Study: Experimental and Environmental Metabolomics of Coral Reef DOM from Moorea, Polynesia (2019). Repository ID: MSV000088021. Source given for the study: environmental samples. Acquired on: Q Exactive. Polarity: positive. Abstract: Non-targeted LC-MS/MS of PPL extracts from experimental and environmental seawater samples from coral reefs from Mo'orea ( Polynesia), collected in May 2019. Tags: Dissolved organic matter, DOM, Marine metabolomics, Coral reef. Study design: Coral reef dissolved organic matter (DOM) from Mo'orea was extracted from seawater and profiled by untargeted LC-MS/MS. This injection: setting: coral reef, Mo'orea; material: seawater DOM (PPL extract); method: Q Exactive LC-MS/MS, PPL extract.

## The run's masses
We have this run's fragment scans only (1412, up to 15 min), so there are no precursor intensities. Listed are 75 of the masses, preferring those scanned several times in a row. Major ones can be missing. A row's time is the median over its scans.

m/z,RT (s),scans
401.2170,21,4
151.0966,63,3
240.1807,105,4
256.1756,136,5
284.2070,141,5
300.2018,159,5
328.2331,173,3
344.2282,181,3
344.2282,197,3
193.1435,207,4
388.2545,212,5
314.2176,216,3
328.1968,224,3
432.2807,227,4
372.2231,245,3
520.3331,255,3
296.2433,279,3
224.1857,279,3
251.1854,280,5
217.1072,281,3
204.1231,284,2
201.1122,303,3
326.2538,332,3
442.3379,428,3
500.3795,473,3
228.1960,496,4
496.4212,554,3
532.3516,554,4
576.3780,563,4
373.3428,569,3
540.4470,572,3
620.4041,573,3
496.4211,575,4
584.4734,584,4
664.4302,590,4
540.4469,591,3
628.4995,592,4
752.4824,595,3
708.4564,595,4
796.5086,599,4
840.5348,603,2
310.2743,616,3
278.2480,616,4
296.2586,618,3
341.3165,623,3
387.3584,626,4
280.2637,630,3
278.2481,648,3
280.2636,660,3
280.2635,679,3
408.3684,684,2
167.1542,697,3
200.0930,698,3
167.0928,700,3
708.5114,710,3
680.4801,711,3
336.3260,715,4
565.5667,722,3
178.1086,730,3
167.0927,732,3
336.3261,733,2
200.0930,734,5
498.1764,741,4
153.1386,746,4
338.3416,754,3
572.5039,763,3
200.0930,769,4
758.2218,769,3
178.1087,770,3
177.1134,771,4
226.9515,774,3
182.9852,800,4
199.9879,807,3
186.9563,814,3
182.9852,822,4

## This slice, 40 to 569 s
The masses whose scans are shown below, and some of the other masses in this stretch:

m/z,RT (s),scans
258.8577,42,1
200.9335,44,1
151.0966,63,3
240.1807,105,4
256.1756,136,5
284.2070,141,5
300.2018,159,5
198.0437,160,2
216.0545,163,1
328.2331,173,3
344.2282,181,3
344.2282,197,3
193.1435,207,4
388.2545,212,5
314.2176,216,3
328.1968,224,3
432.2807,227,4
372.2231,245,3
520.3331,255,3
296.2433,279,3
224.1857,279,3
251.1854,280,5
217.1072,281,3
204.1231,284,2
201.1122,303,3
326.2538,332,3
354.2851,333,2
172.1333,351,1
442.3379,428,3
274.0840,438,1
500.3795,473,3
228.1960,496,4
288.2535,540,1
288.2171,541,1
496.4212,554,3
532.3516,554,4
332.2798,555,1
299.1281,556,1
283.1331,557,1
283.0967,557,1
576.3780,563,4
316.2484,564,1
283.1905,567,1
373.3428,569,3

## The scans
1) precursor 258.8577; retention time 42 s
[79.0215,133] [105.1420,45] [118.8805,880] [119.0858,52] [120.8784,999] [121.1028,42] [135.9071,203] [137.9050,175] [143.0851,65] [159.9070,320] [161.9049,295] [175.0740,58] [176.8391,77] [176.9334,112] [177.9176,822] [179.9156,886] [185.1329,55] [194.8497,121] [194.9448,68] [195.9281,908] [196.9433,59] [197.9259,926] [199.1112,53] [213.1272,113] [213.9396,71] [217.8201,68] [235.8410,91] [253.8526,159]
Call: Likely inorganic or metal-containing ion.

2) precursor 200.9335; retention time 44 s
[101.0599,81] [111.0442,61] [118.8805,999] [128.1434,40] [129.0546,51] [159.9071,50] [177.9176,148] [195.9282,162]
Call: Likely inorganic or metal-containing ion.

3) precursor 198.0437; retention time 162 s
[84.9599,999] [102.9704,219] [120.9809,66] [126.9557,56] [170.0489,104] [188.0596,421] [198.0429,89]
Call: Reads as calcium adduct ion (CaC7H12NO3+).

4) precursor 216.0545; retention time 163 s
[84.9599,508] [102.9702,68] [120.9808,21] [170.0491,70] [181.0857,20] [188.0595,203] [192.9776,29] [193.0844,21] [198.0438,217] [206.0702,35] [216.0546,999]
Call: Reads as calcium adduct ion (CaC7H14NO4+).

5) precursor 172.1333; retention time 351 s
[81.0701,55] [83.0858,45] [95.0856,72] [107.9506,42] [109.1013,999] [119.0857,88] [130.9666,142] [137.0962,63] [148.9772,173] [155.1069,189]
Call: Likely formula C9H14O2 ([M+NH4]+, ion C9H18NO2+).
Annotated peaks:
  155.1069: C9H15O2+
  137.0962: C9H13O+
  119.0857: C9H11+
  109.1013: C8H13+
  95.0856: C7H11+
  83.0858: C6H11+
  81.0701: C6H9+

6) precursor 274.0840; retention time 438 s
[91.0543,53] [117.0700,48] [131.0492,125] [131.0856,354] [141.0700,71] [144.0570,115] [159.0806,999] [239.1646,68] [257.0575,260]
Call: Best ion formula, uncertain: C11H17NO5P+.
Annotated peaks:
  257.0575: C11H14O5P+
  141.0700: C11H9+
  131.0856: C10H11+
  131.0492: C9H7O+
  117.0700: C9H9+
  91.0543: C7H7+

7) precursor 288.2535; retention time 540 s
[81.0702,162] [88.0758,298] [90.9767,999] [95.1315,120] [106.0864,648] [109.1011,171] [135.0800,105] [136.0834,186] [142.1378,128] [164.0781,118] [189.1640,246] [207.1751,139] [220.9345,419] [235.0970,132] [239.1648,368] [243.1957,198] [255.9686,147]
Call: Likely formula C16H33NO3 ([M+H]+, ion C16H34NO3+).

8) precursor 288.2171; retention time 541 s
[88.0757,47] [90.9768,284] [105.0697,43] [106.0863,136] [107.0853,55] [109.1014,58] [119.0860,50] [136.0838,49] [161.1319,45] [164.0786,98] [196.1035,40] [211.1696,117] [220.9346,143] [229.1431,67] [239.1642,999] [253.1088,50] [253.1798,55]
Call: Likely formula C15H26O4 ([M+NH4]+, ion C15H30NO4+).
Annotated peaks:
  253.1798: C15H25O3+
  239.1642: C14H23O3+
  229.1431: C12H21O4+
  211.1696: C13H23O2+
  161.1319: C12H17+
  119.0860: C9H11+
  109.1014: C8H13+
  107.0853: C8H11+
  105.0697: C8H9+

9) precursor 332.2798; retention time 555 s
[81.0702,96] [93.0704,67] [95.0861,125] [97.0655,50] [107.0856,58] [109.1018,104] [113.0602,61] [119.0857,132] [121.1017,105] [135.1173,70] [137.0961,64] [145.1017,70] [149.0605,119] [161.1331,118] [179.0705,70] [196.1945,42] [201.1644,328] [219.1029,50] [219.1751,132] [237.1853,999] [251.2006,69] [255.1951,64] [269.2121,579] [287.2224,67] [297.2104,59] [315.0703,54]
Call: The ion is C18H38NO4+.
Annotated peaks:
  287.2224: C16H31O4+
  269.2121: C16H29O3+
  255.1951: C15H27O3+
  251.2006: C16H27O2+
  237.1853: C15H25O2+
  219.1751: C15H23O+
  201.1644: C15H21+
  161.1331: C12H17+
  145.1017: C11H13+
  137.0961: C9H13O+
  135.1173: C10H15+
  121.1017: C9H13+
  119.0857: C9H11+
  113.0602: C6H9O2+
  109.1018: C8H13+
  107.0856: C8H11+
  97.0655: C6H9O+
  95.0861: C7H11+
  93.0704: C7H9+
  81.0702: C6H9+

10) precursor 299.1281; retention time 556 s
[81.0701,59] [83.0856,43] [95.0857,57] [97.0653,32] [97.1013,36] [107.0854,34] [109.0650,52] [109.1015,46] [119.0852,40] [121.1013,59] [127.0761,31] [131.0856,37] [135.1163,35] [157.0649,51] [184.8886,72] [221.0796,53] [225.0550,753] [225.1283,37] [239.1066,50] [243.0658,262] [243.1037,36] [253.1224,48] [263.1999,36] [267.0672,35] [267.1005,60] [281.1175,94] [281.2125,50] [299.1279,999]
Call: Likely formula C18H18O4 ([M+H]+, ion C18H19O4+).
Annotated peaks:
  299.1279: precursor
  281.1175: C18H17O3+
  253.1224: C17H17O2+
  243.0658: C14H11O4+
  239.1066: C16H15O2+
  225.1283: C16H17O+
  225.0550: C14H9O3+
  157.0649: C11H9O+
  135.1163: C10H15+
  131.0856: C10H11+
  127.0761: C7H11O2+
  121.1013: C9H13+
  119.0852: C9H11+
  109.1015: C8H13+
  109.0650: C7H9O+
  107.0854: C8H11+
  97.1013: C7H13+
  97.0653: C6H9O+
  95.0857: C7H11+
  83.0856: C6H11+
  81.0701: C6H9+

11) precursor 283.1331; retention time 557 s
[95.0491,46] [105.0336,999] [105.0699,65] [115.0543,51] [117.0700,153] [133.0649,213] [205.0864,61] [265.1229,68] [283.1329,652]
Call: The ion is C18H19O3+. May be an in-source fragment.
Annotated peaks:
  283.1329: precursor
  265.1229: C18H17O2+
  205.0864: C12H13O3+
  133.0649: C9H9O+
  117.0700: C9H9+
  115.0543: C9H7+
  105.0699: C8H9+
  105.0336: C7H5O+
  95.0491: C6H7O+

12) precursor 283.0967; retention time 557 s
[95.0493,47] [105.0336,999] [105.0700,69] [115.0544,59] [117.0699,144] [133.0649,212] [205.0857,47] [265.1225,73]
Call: Likely formula C17H14O4 ([M+H]+, ion C17H15O4+).
Annotated peaks:
  133.0649: C9H9O+
  117.0699: C9H9+
  115.0544: C9H7+
  105.0700: C8H9+
  105.0336: C7H5O+
  95.0493: C6H7O+

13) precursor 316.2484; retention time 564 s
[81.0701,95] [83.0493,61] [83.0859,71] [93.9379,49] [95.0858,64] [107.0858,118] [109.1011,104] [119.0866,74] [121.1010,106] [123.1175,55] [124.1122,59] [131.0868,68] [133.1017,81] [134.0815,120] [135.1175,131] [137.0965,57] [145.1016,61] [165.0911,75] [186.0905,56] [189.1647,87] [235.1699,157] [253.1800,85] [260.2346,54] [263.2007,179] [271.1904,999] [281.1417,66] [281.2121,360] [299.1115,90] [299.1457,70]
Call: Likely formula C17H30O4 ([M+NH4]+, ion C17H34NO4+).
Annotated peaks:
  281.2121: C17H29O3+
  271.1904: C15H27O4+
  263.2007: C17H27O2+
  253.1800: C15H25O3+
  235.1699: C15H23O2+
  189.1647: C14H21+
  165.0911: C10H13O2+
  145.1016: C11H13+
  137.0965: C9H13O+
  135.1175: C10H15+
  133.1017: C10H13+
  123.1175: C9H15+
  121.1010: C9H13+
  119.0866: C9H11+
  109.1011: C8H13+
  107.0858: C8H11+
  95.0858: C7H11+
  83.0859: C6H11+
  83.0493: C5H7O+
  81.0701: C6H9+

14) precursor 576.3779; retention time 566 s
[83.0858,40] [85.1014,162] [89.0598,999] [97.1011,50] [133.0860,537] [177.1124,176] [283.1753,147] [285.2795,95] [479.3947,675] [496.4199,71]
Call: Likely formula C26H54O10S ([M+NH4]+, ion C26H58NO10S+). Class: Organic sulfuric acids and derivatives.
Annotated peaks:
  479.3947: C26H55O7+
  285.2795: C18H37O2+
  283.1753: C12H27O7+
  177.1124: C8H17O4+
  133.0860: C6H13O3+
  97.1011: C7H13+
  89.0598: C4H9O2+
  85.1014: C6H13+
  83.0858: C6H11+

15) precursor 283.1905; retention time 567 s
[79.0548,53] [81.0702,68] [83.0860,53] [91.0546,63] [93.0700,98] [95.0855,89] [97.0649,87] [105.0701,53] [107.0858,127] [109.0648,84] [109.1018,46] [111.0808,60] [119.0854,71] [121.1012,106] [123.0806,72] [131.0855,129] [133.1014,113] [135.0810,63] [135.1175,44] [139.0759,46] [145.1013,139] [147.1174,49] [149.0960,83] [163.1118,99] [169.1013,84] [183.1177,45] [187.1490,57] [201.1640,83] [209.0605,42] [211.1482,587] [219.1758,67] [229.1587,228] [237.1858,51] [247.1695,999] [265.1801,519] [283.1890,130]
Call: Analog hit: FA 18:2;O3 | [M+H-H2O]+ | delta -28.0313 | -C2H4. Ion formula C16H27O4+. The scaffold is a hypothesis.
Annotated peaks:
  283.1890: precursor
  265.1801: C16H25O3+
  247.1695: C16H23O2+
  229.1587: C16H21O+
  211.1482: C16H19+
  201.1640: C15H21+
  163.1118: C11H15O+
  149.0960: C10H13O+
  147.1174: C11H15+
  145.1013: C11H13+
  135.1175: C10H15+
  135.0810: C9H11O+
  133.1014: C10H13+
  131.0855: C10H11+
  123.0806: C8H11O+
  121.1012: C9H13+
  119.0854: C9H11+
  111.0808: C7H11O+
  109.1018: C8H13+
  109.0648: C7H9O+
  107.0858: C8H11+
  105.0701: C8H9+
  97.0649: C6H9O+
  95.0855: C7H11+
  93.0700: C7H9+
  91.0546: C7H7+
  83.0860: C6H11+
  81.0702: C6H9+
  79.0548: C6H7+

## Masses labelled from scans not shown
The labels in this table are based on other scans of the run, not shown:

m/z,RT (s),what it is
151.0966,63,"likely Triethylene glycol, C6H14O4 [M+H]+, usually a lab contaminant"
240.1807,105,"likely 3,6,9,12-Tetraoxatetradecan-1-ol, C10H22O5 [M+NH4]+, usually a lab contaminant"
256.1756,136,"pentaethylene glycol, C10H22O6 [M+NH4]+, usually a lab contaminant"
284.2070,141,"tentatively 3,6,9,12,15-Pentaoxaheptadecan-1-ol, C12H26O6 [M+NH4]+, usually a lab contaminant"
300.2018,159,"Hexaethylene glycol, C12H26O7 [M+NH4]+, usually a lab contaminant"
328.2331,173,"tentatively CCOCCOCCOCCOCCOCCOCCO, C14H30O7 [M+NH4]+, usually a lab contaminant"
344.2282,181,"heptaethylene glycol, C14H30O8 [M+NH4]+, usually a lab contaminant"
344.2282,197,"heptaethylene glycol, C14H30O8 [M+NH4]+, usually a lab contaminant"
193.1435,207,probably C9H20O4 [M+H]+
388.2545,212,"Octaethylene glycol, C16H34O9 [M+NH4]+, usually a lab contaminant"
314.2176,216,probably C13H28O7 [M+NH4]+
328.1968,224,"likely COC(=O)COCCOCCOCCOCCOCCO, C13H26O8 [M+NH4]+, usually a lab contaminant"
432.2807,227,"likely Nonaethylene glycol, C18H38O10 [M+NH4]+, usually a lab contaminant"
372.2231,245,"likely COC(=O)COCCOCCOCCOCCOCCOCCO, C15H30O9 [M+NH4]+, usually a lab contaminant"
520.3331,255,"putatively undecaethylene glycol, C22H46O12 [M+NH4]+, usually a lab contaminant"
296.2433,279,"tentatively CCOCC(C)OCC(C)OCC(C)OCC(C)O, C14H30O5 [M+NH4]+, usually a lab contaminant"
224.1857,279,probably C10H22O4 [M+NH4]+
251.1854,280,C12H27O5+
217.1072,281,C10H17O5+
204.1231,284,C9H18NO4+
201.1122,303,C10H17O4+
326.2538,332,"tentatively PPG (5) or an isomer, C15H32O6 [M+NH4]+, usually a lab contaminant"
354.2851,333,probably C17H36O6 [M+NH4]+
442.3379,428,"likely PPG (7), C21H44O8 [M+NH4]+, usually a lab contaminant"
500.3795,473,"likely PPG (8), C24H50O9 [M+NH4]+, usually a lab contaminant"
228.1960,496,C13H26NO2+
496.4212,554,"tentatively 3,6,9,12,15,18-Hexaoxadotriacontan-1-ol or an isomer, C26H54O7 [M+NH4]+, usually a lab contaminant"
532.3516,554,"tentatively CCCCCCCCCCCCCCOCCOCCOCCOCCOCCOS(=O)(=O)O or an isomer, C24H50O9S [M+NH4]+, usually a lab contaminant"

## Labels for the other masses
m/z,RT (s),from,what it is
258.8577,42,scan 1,probably an inorganic or metal-containing ion
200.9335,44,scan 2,probably an inorganic or metal-containing ion
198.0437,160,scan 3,probably a calcium adduct ion
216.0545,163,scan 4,probably a calcium adduct ion
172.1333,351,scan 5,probably C9H14O2 [M+NH4]+
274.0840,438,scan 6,tentatively C11H17NO5P+
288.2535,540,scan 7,probably C16H33NO3 [M+H]+
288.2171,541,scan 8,probably C15H26O4 [M+NH4]+
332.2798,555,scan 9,C18H38NO4+
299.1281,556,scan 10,probably C18H18O4 [M+H]+
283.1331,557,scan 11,C18H19O3+
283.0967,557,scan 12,probably C17H14O4 [M+H]+
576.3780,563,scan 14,"probably C26H54O10S [M+NH4]+, in a PEG-type series, so probably a contaminant"
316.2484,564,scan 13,probably C17H30O4 [M+NH4]+
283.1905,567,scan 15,C16H27O4+
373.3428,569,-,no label